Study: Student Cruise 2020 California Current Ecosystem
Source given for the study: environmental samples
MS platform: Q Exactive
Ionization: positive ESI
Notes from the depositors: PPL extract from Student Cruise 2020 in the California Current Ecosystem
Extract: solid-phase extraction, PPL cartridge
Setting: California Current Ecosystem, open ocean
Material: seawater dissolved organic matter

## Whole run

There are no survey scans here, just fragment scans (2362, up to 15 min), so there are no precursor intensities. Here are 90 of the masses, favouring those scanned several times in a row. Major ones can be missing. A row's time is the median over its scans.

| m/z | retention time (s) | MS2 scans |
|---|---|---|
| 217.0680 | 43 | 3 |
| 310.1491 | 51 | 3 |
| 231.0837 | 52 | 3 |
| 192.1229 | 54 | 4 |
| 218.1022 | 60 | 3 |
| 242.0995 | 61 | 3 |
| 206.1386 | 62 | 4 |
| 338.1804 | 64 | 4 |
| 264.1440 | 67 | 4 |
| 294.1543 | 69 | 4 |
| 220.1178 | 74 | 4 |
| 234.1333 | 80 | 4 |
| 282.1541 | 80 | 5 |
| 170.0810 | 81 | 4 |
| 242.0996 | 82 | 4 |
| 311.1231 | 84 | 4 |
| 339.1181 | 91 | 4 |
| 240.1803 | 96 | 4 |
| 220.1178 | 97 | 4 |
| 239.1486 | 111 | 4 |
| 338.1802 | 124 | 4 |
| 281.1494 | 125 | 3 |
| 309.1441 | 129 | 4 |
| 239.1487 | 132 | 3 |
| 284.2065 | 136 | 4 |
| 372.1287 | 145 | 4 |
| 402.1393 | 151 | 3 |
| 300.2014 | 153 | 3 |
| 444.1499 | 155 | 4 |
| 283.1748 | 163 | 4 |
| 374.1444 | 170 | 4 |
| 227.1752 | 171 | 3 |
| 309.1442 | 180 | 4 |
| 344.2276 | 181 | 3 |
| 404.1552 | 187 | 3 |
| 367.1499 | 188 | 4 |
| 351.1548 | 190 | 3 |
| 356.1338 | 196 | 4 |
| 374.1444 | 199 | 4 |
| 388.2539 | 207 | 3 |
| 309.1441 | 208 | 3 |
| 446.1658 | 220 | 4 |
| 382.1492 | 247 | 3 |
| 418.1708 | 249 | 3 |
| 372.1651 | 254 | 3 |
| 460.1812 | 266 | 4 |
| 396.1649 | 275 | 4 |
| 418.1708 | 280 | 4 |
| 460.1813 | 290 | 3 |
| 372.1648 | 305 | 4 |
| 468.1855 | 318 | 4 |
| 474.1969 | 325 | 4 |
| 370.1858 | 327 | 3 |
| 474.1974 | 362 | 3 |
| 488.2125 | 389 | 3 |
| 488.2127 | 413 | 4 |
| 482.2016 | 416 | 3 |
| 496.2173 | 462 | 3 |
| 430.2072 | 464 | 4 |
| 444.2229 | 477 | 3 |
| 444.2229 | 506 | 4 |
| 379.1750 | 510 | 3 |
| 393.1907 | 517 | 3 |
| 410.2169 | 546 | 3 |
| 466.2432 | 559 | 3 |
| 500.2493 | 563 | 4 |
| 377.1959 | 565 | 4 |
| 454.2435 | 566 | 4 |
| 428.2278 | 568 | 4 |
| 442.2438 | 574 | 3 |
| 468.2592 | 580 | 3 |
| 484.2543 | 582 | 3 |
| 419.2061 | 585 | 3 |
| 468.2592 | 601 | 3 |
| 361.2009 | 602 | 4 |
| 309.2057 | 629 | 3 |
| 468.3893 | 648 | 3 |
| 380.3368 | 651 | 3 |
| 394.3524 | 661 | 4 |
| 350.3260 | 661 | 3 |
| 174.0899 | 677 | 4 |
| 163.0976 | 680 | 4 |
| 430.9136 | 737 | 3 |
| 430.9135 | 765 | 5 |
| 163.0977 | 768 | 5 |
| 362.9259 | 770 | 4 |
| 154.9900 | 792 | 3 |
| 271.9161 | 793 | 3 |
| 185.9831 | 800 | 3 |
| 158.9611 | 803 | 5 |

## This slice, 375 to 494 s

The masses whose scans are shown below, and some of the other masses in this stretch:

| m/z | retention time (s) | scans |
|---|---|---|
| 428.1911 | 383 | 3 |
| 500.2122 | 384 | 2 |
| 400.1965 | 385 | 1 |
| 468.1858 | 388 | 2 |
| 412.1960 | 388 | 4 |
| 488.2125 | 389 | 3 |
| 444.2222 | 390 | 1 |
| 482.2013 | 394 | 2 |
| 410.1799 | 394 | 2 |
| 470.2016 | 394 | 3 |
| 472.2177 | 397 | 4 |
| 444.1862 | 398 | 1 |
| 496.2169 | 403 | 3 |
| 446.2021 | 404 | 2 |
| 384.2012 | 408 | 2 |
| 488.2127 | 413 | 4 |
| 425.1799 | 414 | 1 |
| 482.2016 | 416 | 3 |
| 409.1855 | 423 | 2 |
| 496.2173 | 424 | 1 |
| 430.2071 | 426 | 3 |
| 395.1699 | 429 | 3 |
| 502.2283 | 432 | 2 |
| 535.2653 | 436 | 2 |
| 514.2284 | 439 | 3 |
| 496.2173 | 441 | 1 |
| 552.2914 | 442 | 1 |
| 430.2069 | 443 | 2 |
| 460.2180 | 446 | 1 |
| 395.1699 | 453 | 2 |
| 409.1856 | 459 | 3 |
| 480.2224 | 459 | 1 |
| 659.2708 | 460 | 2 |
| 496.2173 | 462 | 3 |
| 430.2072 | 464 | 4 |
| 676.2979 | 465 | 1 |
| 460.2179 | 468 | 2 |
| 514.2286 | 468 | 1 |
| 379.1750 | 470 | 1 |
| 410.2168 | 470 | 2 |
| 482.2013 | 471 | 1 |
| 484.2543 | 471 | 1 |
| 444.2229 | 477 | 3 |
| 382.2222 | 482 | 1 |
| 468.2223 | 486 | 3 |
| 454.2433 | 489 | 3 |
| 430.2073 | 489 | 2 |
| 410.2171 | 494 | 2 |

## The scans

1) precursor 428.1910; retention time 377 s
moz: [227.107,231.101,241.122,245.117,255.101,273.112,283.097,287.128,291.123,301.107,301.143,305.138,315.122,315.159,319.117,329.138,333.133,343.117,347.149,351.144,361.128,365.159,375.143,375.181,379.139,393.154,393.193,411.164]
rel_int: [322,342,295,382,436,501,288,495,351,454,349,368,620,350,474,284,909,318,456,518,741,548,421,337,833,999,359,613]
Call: Likely formula C20H26O9 ([M+NH4]+, ion C20H30NO9+). (p = 0.95).
Fragment ions:
- 227.107 C15H15O2+
- 231.101 C14H15O3+ loss of C6H15NO6
- 245.117 C15H17O3+ loss of C5H13NO6
- 283.097 C17H15O4+
- 287.128 C17H19O4+
- 291.123 C16H19O5+ loss of C4H11NO4
- 301.107 C17H17O5+
- 301.143 C18H21O4+
- 305.138 C17H21O5+ loss of C3H9NO4
- 315.159 C19H23O4+
- 319.117 C17H19O6+
- 329.138 C19H21O5+
- 333.133 C18H21O6+
- 343.117 C19H19O6+
- 347.149 C19H23O6+
- 351.144 C18H23O7+ loss of C2H7NO2
- 361.128 C19H21O7+
- 365.159 C19H25O7+ loss of CH5NO2
- 379.139 C19H23O8+

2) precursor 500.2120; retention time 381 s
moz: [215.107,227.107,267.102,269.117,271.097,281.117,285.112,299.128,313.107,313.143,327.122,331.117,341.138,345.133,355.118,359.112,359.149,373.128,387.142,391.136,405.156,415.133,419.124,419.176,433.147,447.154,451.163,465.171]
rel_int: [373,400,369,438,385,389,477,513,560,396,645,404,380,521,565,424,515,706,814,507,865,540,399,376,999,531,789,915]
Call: Likely formula C23H30O11 ([M+NH4]+, ion C23H34NO11+).

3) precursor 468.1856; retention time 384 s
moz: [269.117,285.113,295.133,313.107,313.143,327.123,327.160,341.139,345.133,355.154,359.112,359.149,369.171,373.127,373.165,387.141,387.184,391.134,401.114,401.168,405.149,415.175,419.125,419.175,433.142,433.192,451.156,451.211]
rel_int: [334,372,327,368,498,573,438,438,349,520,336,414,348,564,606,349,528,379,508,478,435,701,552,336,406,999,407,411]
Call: Composition C22H30NO10+; not identified further.

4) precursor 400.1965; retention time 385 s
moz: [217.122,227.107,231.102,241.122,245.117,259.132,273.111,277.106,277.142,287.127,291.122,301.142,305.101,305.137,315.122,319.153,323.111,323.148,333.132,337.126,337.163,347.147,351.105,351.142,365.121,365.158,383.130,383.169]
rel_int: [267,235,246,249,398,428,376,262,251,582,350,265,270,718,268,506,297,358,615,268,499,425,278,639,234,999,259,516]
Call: Composition C19H30NO8+; not identified further. This scan alone may not settle the call.

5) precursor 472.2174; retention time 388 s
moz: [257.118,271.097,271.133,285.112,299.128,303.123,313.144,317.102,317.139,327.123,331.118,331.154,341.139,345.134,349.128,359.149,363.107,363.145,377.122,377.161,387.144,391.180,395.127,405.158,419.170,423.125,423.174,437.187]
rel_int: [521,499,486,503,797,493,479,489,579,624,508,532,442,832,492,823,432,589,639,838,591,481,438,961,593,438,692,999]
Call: Likely formula C22H30O10 ([M+NH4]+, ion C22H34NO10+).

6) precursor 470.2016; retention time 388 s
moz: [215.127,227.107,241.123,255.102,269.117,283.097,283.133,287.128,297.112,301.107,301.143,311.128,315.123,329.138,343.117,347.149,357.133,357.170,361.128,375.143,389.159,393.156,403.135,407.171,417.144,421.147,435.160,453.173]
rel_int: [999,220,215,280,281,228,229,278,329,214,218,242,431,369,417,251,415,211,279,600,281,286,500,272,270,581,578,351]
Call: Composition C22H32NO10+; not identified further.

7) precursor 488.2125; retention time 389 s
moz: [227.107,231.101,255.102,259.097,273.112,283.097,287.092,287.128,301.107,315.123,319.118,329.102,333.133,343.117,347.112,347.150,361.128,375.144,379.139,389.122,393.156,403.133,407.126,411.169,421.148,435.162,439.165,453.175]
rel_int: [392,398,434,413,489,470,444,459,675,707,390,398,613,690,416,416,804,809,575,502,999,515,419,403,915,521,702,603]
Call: Best ion formula, uncertain: C22H34NO11+.

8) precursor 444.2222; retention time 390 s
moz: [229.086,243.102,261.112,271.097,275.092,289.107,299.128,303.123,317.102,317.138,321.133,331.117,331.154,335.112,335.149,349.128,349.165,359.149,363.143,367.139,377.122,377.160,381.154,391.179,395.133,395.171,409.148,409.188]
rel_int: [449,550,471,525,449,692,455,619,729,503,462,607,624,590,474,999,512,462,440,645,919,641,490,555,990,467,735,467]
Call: Composition C21H34NO9+; not identified further. Another ion of the same compound would help confirm this.

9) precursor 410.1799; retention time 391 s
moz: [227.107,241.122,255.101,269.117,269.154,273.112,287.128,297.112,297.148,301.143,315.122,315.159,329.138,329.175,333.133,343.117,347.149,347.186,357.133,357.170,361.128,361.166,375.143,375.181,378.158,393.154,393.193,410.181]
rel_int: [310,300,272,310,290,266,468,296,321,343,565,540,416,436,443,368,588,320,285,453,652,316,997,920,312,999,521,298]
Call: Likely formula C20H24O8 ([M+NH4]+, ion C20H28NO8+).

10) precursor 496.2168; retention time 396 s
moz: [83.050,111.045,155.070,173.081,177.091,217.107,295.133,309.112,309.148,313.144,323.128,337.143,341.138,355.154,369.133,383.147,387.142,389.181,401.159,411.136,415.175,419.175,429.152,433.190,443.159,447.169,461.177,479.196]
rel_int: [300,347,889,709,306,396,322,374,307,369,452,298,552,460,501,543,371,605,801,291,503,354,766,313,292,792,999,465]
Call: Composition C24H34NO10+; not identified further.

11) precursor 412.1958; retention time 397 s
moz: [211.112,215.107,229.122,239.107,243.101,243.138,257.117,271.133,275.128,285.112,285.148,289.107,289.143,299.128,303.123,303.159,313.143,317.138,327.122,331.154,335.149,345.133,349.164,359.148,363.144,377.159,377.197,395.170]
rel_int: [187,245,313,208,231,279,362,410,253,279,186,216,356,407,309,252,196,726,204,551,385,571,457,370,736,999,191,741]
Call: Likely formula C20H26O8 ([M+NH4]+, ion C20H30NO8+). (p = 0.97).
Fragment ions:
- 211.112 C15H15O+
- 215.107 C14H15O2+ loss of C6H15NO6
- 229.122 C15H17O2+ loss of C5H13NO6
- 243.138 C16H19O2+ loss of C4H11NO6
- 271.133 C17H19O3+
- 275.128 C16H19O4+ loss of C4H11NO4
- 285.112 C17H17O4+
- 285.148 C18H21O3+
- 299.128 C18H19O4+
- 303.123 C17H19O5+
- 303.159 C18H23O4+ loss of C2H7NO4
- 317.138 C18H21O5+
- 335.149 C18H23O6+ loss of C2H7NO2
- 349.164 C19H25O6+ loss of CH5NO2
- 363.144 C19H23O7+
- 395.170 C20H27O8+ loss of NH3

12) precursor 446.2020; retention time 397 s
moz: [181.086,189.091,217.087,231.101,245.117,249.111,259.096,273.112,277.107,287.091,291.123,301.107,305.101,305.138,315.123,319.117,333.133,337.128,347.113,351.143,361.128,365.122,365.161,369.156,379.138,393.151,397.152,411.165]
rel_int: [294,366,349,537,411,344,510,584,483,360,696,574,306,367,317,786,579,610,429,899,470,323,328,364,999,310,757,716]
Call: Likely formula C20H28O10 ([M+NH4]+, ion C20H32NO10+).

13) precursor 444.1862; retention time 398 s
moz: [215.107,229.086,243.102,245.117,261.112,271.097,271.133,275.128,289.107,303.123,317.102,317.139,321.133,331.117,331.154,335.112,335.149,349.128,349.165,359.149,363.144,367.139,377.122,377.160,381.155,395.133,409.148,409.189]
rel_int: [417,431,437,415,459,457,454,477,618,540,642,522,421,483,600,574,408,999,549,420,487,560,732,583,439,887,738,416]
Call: Likely formula C20H26O10 ([M+NH4]+, ion C20H30NO10+). (p = 0.97).
Fragment ions:
- 215.107 C14H15O2+
- 229.086 C14H13O3+
- 243.102 C15H15O3+
- 271.133 C17H19O3+
- 275.128 C16H19O4+ loss of C4H11NO6
- 303.123 C17H19O5+
- 317.102 C17H17O6+
- 317.139 C18H21O5+
- 321.133 C17H21O6+ loss of C3H9NO4
- 331.154 C19H23O5+
- 335.149 C18H23O6+ loss of C2H7NO4
- 349.165 C19H25O6+ loss of CH5NO4
- 363.144 C19H23O7+
- 367.139 C18H23O8+ loss of C2H7NO2
- 381.155 C19H25O8+ loss of CH5NO2
- 395.133 C19H23O9+

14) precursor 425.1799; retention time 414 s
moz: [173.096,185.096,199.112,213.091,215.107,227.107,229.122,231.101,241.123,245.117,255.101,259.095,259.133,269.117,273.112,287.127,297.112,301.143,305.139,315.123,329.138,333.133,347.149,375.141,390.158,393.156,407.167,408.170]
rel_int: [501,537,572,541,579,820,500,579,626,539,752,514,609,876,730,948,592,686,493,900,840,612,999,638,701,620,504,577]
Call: Composition C21H29O9+; not identified further. (p = 1.00).
Fragment ions:
- 173.096 C12H13O+
- 185.096 C13H13O+
- 199.112 C14H15O+
- 213.091 C14H13O2+
- 215.107 C14H15O2+
- 227.107 C15H15O2+ loss of C6H14O7
- 241.123 C16H17O2+ loss of C5H12O7
- 245.117 C15H17O3+ loss of C6H12O6
- 273.112 C16H17O4+ loss of C5H12O5
- 297.112 C18H17O4+
- 301.143 C18H21O4+ loss of C3H8O5
- 305.139 C17H21O5+ loss of C4H8O4
- 315.123 C18H19O5+
- 329.138 C19H21O5+
- 333.133 C18H21O6+ loss of C3H8O3
- 347.149 C19H23O6+ loss of C2H6O3
- 393.156 C20H25O8+ loss of CH4O

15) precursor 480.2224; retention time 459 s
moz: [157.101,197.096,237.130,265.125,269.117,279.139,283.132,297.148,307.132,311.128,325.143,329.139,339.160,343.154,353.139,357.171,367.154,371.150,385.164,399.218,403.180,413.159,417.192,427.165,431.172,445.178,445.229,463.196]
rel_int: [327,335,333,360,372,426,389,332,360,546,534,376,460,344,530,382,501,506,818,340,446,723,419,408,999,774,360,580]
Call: Likely formula C24H30O9 ([M+NH4]+, ion C24H34NO9+). (p = 0.95).
Fragment ions:
- 157.101 C12H13+
- 197.096 C14H13O+
- 329.139 C19H21O5+ loss of C5H13NO4
- 339.160 C21H23O4+
- 343.154 C20H23O5+ loss of C4H11NO4
- 353.139 C21H21O5+
- 357.171 C21H25O5+ loss of C3H9NO4
- 367.154 C22H23O5+
- 371.150 C21H23O6+
- 385.164 C22H25O6+
- 417.192 C23H29O7+ loss of CH5NO2
- 431.172 C23H27O8+
- 463.196 C24H31O9+ loss of NH3

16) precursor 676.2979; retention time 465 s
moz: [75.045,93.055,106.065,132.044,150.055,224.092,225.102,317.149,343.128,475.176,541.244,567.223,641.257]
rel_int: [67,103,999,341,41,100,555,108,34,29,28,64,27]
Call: Likely formula C35H38N4O9 ([M+NH4]+, ion C35H42N5O9+). (p = 0.94).
Fragment ions:
- 75.045 C3H7O2+
- 93.055 C3H9O3+
- 106.065 C7H8N+
- 132.044 C8H6NO+
- 150.055 C8H8NO2+
- 224.092 C11H14NO4+
- 225.102 C14H13N2O+
- 317.149 C15H19N5O3+•
Chance of each structure for C35H38N4O9 [M+NH4]+:
- O=C(Nc1ccc(Cc2ccc(NC(=O)OCC(O)CO)cc2)cc1)Nc1ccc(Cc2ccc(NC(=O)OCC(O)CO)cc2)cc1 (in silico): 20%
- not listed: 80%

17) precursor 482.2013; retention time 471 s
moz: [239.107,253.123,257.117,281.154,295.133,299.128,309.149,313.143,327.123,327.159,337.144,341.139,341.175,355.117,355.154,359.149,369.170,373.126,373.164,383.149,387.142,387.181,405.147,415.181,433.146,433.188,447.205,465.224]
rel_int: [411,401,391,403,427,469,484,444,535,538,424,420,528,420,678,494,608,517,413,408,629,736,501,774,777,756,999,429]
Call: Likely formula C23H28O10 ([M+NH4]+, ion C23H32NO10+). (p = 0.91).
Fragment ions:
- 239.107 C16H15O2+
- 253.123 C17H17O2+
- 257.117 C16H17O3+
- 281.154 C19H21O2+
- 299.128 C18H19O4+ loss of C5H13NO6
- 309.149 C20H21O3+
- 313.143 C19H21O4+ loss of C4H11NO6
- 327.159 C20H23O4+ loss of C3H9NO6
- 337.144 C21H21O4+
- 341.139 C20H21O5+
- 341.175 C21H25O4+ loss of C2H7NO6
- 355.154 C21H23O5+
- 359.149 C20H23O6+ loss of C3H9NO4
- 369.170 C22H25O5+
- 373.164 C21H25O6+ loss of C2H7NO4
- 383.149 C22H23O6+
- 387.181 C22H27O6+ loss of CH5NO4

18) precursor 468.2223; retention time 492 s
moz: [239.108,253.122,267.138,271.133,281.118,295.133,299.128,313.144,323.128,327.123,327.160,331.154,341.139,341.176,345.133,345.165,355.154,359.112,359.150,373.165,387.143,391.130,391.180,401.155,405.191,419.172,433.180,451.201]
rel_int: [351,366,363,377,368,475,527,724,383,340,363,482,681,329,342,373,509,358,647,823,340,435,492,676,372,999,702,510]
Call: Likely formula C23H30O9 ([M+NH4]+, ion C23H34NO9+). (p = 0.97).
Fragment ions:
- 239.108 C16H15O2+
- 253.122 C17H17O2+
- 271.133 C17H19O3+ loss of C6H15NO6
- 323.128 C20H19O4+
- 327.160 C20H23O4+
- 331.154 C19H23O5+ loss of C4H11NO4
- 341.139 C20H21O5+
- 341.176 C21H25O4+
- 355.154 C21H23O5+
- 359.150 C20H23O6+
- 373.165 C21H25O6+
- 405.191 C22H29O7+ loss of CH5NO2
- 419.172 C22H27O8+

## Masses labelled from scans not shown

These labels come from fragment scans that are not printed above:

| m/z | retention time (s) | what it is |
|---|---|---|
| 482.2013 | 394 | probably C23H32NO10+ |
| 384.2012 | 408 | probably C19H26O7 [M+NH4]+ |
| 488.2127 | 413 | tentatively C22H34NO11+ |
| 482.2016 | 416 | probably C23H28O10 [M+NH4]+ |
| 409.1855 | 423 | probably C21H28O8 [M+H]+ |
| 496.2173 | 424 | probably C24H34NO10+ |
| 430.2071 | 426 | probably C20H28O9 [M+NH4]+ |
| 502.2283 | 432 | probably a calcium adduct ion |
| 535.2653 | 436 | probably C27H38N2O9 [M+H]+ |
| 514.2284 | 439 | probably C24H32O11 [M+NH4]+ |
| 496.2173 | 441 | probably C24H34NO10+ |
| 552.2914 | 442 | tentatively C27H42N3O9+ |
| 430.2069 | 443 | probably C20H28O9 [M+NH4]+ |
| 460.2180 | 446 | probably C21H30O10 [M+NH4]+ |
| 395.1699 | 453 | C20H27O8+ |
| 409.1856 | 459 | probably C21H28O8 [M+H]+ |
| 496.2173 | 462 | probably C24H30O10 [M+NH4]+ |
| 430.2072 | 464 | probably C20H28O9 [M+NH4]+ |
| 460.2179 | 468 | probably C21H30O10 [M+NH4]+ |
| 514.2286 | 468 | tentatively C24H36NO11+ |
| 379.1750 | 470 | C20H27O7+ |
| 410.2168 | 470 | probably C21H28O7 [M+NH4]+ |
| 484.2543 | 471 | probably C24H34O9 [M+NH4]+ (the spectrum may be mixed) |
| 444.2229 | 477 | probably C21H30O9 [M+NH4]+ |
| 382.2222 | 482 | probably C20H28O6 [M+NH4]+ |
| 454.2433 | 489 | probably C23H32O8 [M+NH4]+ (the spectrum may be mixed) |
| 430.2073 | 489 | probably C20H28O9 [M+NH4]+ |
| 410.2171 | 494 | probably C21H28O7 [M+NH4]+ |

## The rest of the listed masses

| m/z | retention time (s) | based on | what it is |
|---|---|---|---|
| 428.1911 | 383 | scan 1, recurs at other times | probably C20H26O9 [M+NH4]+ (perhaps background, or a peak's tail) |
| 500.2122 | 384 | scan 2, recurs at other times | probably C23H30O11 [M+NH4]+ (perhaps background, or a peak's tail) |
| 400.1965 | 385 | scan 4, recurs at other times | probably C19H30NO8+ (perhaps background, or a peak's tail) |
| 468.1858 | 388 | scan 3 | probably C22H30NO10+ |
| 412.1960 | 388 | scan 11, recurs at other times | probably C20H26O8 [M+NH4]+ (perhaps background, or a peak's tail) |
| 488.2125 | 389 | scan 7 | tentatively C22H34NO11+ |
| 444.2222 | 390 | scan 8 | probably C21H34NO9+ |
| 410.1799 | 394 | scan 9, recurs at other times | probably C20H24O8 [M+NH4]+ (perhaps background, or a peak's tail) |
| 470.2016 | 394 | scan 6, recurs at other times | probably C22H32NO10+ (perhaps background, or a peak's tail) |
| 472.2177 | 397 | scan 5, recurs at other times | probably C22H30O10 [M+NH4]+ (perhaps background, or a peak's tail) |
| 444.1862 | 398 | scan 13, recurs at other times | probably C20H26O10 [M+NH4]+ (perhaps background, or a peak's tail) |
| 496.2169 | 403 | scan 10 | probably C24H34NO10+ |
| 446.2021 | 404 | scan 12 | probably C20H28O10 [M+NH4]+ |
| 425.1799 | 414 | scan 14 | C21H29O9+ |
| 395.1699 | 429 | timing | probably [M+H-H2O]+ of the molecule that gives 430.2071 (C20H28O9) |
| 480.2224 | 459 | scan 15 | probably C24H30O9 [M+NH4]+ |
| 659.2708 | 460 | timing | probably [M+H]+ of the molecule that gives 676.2979 (C35H38N4O9) |
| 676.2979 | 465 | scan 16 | probably C35H38N4O9 [M+NH4]+ |
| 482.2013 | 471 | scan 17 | probably C23H28O10 [M+NH4]+ |
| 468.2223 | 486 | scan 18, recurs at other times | probably C23H30O9 [M+NH4]+ (perhaps background, or a peak's tail) |

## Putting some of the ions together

- At 426 s, 2 masses probably come from one molecule, C20H28O9: 430.2071 [M+NH4]+ and 395.1699 [M+H-H2O]+.
- At 465 s, 2 masses probably come from one molecule, C35H38N4O9: 676.2979 [M+NH4]+ and 659.2708 [M+H]+.